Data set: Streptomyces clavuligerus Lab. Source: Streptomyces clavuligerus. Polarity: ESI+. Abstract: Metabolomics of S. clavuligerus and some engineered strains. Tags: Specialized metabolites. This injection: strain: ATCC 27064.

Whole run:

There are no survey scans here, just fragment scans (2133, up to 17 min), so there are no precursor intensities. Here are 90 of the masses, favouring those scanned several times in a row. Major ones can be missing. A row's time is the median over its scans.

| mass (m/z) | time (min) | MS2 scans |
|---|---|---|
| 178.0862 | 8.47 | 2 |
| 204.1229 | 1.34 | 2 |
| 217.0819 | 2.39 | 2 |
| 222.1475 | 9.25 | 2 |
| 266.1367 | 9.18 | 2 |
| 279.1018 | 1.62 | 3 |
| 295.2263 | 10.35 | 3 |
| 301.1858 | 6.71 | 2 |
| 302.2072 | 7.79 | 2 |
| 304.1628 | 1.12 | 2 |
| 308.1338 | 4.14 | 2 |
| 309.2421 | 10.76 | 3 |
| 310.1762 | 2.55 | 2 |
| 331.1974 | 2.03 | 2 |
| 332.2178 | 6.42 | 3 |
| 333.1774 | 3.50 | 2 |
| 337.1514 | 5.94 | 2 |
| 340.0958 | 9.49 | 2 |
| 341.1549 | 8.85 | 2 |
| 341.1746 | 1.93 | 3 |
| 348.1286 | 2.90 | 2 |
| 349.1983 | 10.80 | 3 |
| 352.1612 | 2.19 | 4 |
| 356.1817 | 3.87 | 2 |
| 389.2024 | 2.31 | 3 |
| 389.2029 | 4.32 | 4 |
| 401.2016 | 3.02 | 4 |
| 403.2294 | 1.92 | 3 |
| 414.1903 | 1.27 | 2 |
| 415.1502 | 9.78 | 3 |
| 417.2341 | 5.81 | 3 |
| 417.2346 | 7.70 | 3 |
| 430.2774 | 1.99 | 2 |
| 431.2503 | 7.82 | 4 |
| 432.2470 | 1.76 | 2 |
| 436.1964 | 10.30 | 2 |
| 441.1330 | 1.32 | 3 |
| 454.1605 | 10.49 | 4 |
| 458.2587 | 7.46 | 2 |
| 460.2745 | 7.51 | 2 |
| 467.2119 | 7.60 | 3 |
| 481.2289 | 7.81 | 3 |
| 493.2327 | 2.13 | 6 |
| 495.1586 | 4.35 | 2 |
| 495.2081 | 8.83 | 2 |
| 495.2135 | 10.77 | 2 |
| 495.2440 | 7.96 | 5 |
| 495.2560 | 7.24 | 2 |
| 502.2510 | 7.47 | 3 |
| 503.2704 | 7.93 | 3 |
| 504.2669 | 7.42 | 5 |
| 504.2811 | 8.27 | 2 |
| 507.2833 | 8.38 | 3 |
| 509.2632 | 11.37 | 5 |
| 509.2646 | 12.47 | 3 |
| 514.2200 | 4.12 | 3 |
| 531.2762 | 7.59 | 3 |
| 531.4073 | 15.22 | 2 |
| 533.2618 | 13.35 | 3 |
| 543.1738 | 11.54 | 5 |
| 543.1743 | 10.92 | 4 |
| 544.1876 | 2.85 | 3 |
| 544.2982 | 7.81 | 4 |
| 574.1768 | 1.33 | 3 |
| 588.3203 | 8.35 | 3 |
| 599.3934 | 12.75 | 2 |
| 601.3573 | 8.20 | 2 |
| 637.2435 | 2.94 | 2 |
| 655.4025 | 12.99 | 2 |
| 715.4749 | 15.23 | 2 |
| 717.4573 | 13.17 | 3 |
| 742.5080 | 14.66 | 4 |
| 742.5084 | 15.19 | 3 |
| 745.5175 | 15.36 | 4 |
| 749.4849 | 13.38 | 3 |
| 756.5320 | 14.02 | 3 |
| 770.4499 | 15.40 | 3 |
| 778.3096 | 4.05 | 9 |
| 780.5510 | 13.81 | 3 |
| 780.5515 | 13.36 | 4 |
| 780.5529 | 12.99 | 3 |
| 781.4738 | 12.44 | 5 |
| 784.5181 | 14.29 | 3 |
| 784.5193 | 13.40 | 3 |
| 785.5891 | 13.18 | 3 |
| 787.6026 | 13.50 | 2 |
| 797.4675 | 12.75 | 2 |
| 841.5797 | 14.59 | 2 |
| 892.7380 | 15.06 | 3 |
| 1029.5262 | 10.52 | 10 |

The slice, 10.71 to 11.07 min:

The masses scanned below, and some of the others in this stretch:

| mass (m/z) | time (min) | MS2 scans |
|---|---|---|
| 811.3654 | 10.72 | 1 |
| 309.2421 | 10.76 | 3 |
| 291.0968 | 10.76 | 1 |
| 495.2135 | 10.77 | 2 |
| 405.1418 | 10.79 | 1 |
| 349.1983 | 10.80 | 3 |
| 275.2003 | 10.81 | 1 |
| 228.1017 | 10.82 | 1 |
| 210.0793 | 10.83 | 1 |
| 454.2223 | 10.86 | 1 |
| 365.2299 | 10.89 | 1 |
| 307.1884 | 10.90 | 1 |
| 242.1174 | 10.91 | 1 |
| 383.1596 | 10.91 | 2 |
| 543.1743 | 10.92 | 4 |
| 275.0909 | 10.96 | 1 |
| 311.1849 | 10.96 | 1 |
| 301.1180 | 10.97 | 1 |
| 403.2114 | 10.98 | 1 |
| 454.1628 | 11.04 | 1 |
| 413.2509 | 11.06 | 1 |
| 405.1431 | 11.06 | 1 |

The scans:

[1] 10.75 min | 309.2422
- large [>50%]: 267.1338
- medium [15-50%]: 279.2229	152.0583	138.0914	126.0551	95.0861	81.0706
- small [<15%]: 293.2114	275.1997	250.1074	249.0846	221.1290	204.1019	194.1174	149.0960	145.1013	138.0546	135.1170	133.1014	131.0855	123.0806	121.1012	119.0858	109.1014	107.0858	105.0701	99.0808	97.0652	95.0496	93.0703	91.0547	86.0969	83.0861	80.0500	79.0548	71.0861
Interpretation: Likely formula C19H32O3 ([M+H]+, ion C19H33O3+). Some main peaks are unassigned, so the spectrum may be mixed.

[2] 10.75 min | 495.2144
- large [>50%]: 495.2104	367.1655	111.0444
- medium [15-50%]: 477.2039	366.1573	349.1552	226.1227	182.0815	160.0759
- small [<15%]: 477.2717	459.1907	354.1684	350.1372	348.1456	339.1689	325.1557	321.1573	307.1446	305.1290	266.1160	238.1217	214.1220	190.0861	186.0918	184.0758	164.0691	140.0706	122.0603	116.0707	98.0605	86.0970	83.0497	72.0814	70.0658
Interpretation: Losses from the precursor: H2O to 477.2039. Small ions: 140.0706 C7H10NO2+, 122.0603 C7H8NO+, 116.0707 C5H10NO2+, 111.0444 C6H7O2+, 98.0605 C5H8NO+, 86.0970 C5H12N+, 83.0497 C5H7O+.

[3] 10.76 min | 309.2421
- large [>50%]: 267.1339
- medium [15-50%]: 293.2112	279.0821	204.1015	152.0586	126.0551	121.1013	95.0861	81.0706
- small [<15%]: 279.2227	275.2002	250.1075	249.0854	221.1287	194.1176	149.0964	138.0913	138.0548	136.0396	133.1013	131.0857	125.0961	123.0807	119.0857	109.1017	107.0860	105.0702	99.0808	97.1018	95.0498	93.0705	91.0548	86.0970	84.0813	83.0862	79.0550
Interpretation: Likely formula C19H32O3 ([M+H]+, ion C19H33O3+). Some main peaks are unassigned, so the spectrum may be mixed.

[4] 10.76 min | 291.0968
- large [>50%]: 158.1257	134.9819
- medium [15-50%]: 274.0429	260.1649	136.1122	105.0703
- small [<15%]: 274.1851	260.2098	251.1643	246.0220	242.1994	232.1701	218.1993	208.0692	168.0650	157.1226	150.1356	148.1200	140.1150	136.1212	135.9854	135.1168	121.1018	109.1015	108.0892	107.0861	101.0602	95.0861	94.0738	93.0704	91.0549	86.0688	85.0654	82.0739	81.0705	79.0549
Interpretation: Small ions: 136.1122 C9H14N+, 121.1018 C9H13+, 109.1015 C8H13+, 107.0861 C8H11+, 105.0703 C8H9+, 101.0602 C5H9O2+, 95.0861 C7H11+, 93.0704 C7H9+, 85.0654 C5H9O+, 81.0705 C6H9+.

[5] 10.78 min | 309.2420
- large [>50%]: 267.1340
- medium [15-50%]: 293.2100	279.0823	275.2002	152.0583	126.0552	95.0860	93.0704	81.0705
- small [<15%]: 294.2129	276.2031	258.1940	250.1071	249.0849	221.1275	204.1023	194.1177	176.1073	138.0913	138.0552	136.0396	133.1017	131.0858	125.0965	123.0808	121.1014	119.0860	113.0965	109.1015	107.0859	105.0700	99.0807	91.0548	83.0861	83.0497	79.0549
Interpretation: Likely formula C19H32O3 ([M+H]+, ion C19H33O3+). Some main peaks are unassigned, so the spectrum may be mixed.

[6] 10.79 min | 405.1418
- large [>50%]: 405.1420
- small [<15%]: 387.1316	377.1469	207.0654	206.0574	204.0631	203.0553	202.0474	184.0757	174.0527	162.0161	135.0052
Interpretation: Losses from the precursor: H2O to 387.1316. Tentative formulas, best first: C21H22N2NaO5+, score 0.64. Top candidate: [M+Na]+ of C21H22N2O5. Assuming C21H22N2NaO5+: peaks explained: 387.1316 C21H20N2NaO4+, 377.1469 C20H22N2NaO4+, 207.0654 C11H11O4+, 206.0574 C12H9NNaO+, 204.0631 C9H11NNaO3+, 202.0474 C9H9NNaO3+, 184.0757 C12H10NO+, 174.0527 C8H9NNaO2+, 162.0161 C6H5NNaO3+, 135.0052 C5H4NaO3+.

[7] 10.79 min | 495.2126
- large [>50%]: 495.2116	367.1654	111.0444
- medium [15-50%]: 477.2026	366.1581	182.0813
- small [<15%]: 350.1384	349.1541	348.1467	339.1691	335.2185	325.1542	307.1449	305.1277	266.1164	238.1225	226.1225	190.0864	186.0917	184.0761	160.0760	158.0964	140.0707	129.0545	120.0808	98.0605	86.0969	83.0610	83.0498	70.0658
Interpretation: Ion formula C27H31N2O7+; adduct and structure open.
Peak assignments: m/z 70.0658 C4H8N+; m/z 83.0498 C5H7O+; m/z 83.0610 C4H7N2+; m/z 86.0969 C5H12N+; m/z 98.0605 C5H8NO+; m/z 111.0444 C6H7O2+; m/z 120.0808 C8H10N+; m/z 129.0545 C6H9O3+; m/z 140.0707 C7H10NO2+; m/z 158.0964 C11H12N+; m/z 160.0760 C10H10NO+; m/z 182.0813 C9H12NO3+; m/z 184.0761 C12H10NO+; m/z 186.0917 C12H12NO+; m/z 190.0864 C11H12NO2+; m/z 226.1225 C15H16NO+; m/z 238.1225 C16H16NO+; m/z 266.1164 C14H18O5+•; m/z 307.1449 C19H19N2O2+; m/z 348.1467 C21H20N2O3+•; m/z 350.1384 C21H20NO4+; m/z 366.1581 C21H22N2O4+•; m/z 367.1654 C21H23N2O4+; m/z 477.2026 C27H29N2O6+ loss of H2O; m/z 495.2116 precursor

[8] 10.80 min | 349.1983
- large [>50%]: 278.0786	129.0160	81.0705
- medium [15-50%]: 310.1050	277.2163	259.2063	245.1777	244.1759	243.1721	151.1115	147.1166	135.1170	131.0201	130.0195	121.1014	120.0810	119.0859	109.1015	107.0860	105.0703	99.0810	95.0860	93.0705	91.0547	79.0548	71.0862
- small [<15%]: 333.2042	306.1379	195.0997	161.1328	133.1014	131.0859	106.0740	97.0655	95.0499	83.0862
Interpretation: Small ions: 161.1328 C12H17+, 135.1170 C10H15+, 133.1014 C10H13+, 131.0859 C10H11+, 121.1014 C9H13+, 120.0810 C8H10N+, 119.0859 C9H11+, 109.1015 C8H13+, 107.0860 C8H11+, 105.0703 C8H9+, 99.0810 C6H11O+, 97.0655 C6H9O+, 95.0860 C7H11+, 93.0705 C7H9+, 91.0547 C7H7+, 83.0862 C6H11+, 81.0705 C6H9+, 79.0548 C6H7+.

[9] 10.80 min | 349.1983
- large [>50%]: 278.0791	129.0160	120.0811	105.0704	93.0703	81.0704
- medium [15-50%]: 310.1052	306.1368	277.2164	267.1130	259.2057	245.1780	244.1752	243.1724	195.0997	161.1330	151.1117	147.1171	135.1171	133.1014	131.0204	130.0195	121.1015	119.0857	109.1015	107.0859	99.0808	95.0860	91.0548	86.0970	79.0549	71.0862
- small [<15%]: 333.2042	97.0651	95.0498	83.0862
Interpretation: Small ions: 161.1330 C12H17+, 151.1117 C10H15O+, 147.1171 C11H15+, 135.1171 C10H15+, 133.1014 C10H13+, 121.1015 C9H13+, 120.0811 C8H10N+, 119.0857 C9H11+, 109.1015 C8H13+, 107.0859 C8H11+, 105.0704 C8H9+, 99.0808 C6H11O+, 97.0651 C6H9O+, 95.0860 C7H11+, 95.0498 C6H7O+, 93.0703 C7H9+, 91.0548 C7H7+, 86.0970 C5H12N+, 83.0862 C6H11+, 81.0704 C6H9+, 79.0549 C6H7+.

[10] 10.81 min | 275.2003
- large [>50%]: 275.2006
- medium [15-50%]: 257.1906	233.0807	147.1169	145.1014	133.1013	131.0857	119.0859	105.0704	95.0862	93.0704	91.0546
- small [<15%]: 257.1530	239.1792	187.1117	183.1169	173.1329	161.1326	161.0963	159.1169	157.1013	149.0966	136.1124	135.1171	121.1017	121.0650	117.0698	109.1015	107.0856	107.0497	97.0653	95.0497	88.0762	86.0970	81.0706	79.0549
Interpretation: Losses from the precursor: H2O to 257.1906, 2 H2O to 239.1792. Small ions: 173.1329 C13H17+, 161.1326 C12H17+, 159.1169 C12H15+, 157.1013 C12H13+, 149.0966 C10H13O+, 147.1169 C11H15+, 145.1014 C11H13+, 135.1171 C10H15+, 133.1013 C10H13+, 131.0857 C10H11+, 121.1017 C9H13+, 121.0650 C8H9O+, 119.0859 C9H11+, 117.0698 C9H9+, 109.1015 C8H13+, 107.0856 C8H11+, 107.0497 C7H7O+, 105.0704 C8H9+, 97.0653 C6H9O+, 95.0862 C7H11+, 95.0497 C6H7O+, 93.0704 C7H9+, 91.0546 C7H7+, 86.0970 C5H12N+, 79.0549 C6H7+.

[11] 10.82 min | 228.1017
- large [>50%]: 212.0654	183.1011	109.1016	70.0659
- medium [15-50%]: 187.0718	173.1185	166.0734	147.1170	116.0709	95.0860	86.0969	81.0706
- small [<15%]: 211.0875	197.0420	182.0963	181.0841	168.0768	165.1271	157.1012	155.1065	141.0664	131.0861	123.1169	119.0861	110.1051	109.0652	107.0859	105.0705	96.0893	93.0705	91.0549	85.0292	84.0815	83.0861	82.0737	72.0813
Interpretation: Ion formula probably C14H14NO2+. This spectrum alone may not be enough to confirm it. Some main peaks are unassigned, so the spectrum may be mixed.

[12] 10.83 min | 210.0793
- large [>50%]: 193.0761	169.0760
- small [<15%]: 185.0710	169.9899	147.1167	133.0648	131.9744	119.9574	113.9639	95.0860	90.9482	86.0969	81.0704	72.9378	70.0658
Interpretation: Ion formula probably C7H16NO4S+. This spectrum alone may not be enough to confirm it.

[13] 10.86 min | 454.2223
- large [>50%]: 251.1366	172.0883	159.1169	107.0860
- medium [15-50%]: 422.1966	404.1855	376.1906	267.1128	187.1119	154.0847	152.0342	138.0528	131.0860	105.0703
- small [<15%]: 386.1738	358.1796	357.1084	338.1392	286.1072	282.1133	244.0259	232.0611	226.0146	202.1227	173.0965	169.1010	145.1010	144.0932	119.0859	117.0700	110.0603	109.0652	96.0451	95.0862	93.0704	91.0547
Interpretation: Ion formula C26H32NO6+; adduct and structure open.
Peak assignments: m/z 91.0547 C7H7+; m/z 93.0704 C7H9+; m/z 95.0862 C7H11+; m/z 96.0451 C5H6NO+; m/z 105.0703 C8H9+; m/z 107.0860 C8H11+; m/z 109.0652 C7H9O+; m/z 110.0603 C6H8NO+; m/z 117.0700 C9H9+; m/z 119.0859 C9H11+; m/z 131.0860 C10H11+; m/z 144.0932 C11H12+•; m/z 145.1010 C11H13+; m/z 152.0342 C7H6NO3+; m/z 159.1169 C12H15+; m/z 169.1010 C13H13+; m/z 172.0883 C12H12O+•; m/z 173.0965 C12H13O+; m/z 187.1119 C13H15O+; m/z 202.1227 C13H16NO+; m/z 232.0611 C12H10NO4+; m/z 282.1133 C17H16NO3+; m/z 286.1072 C16H16NO4+; m/z 338.1392 C20H20NO4+; m/z 376.1906 C24H26NO3+ loss of C2H6O3; m/z 386.1738 C22H26O6+•; m/z 404.1855 C25H26NO4+; m/z 422.1966 C25H28NO5+ loss of CH4O

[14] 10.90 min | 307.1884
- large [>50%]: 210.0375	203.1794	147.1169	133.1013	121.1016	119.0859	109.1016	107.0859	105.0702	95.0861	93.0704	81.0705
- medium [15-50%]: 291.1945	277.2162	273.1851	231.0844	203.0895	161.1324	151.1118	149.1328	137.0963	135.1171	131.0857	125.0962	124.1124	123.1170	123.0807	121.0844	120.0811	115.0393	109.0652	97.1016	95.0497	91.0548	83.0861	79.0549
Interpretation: Small ions: 161.1324 C12H17+, 151.1118 C10H15O+, 149.1328 C11H17+, 137.0963 C9H13O+, 135.1171 C10H15+, 125.0962 C8H13O+, 124.1124 C8H14N+, 123.1170 C9H15+, 123.0807 C8H11O+, 121.1016 C9H13+, 120.0811 C8H10N+, 115.0393 C5H7O3+, 109.1016 C8H13+, 109.0652 C7H9O+, 107.0859 C8H11+, 105.0702 C8H9+, 97.1016 C7H13+, 95.0861 C7H11+, 95.0497 C6H7O+, 93.0704 C7H9+, 91.0548 C7H7+, 83.0861 C6H11+, 81.0705 C6H9+, 79.0549 C6H7+.

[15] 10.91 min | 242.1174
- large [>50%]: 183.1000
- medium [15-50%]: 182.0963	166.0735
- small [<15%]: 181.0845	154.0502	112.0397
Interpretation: Ion formula probably C15H16NO2+. This spectrum alone may not be enough to confirm it. Some main peaks are unassigned, so the spectrum may be mixed.

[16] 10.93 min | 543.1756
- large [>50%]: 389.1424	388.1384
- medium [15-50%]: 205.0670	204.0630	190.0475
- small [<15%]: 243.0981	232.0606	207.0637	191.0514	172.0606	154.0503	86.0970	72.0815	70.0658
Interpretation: Small ions: 154.0503 C7H8NO3+, 86.0970 C5H12N+.

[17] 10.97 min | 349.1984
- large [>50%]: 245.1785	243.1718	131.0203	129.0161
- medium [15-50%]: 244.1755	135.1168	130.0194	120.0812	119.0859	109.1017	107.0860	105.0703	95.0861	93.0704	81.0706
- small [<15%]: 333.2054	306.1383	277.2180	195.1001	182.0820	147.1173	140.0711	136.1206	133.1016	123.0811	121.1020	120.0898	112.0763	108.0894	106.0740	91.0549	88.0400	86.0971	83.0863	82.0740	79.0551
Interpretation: Small ions: 147.1173 C11H15+, 140.0711 C7H10NO2+, 135.1168 C10H15+, 133.1016 C10H13+, 123.0811 C8H11O+, 120.0812 C8H10N+, 119.0859 C9H11+, 112.0763 C6H10NO+, 109.1017 C8H13+, 107.0860 C8H11+, 105.0703 C8H9+, 95.0861 C7H11+, 93.0704 C7H9+, 91.0549 C7H7+, 88.0400 C3H6NO2+.

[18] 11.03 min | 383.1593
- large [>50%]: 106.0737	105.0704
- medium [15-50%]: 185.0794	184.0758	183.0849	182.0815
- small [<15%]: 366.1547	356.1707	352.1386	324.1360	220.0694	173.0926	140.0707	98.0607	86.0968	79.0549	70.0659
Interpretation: Small ions: 173.0926 C7H13N2O3+, 140.0707 C7H10NO2+, 105.0704 C8H9+, 86.0968 C5H12N+. Tentative formulas, best first: C13H27N4O7S+, score 0.14.

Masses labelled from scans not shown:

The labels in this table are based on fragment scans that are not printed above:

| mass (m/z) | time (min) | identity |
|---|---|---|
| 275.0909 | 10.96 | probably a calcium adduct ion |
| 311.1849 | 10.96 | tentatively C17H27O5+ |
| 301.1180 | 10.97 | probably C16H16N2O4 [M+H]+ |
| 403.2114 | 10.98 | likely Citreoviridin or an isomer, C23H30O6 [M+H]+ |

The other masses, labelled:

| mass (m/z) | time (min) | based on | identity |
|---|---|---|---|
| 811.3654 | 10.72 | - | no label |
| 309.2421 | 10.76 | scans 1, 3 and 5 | probably C19H32O3 [M+H]+ (the spectrum may be mixed) |
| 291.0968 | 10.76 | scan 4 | no label |
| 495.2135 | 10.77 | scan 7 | C27H31N2O7+ |
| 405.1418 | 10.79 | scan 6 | no label |
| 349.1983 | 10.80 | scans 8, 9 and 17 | no label |
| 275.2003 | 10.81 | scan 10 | no label |
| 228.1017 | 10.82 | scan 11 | tentatively C14H14NO2+ (the spectrum may be mixed) |
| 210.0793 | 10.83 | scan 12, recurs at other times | tentatively C7H16NO4S+ (perhaps background, or a peak's tail) |
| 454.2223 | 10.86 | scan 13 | C26H32NO6+ |
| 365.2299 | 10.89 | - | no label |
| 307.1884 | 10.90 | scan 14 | no label |
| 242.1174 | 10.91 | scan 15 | tentatively C15H16NO2+ (the spectrum may be mixed) |
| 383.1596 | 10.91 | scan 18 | no label |
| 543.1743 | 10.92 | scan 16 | no label |
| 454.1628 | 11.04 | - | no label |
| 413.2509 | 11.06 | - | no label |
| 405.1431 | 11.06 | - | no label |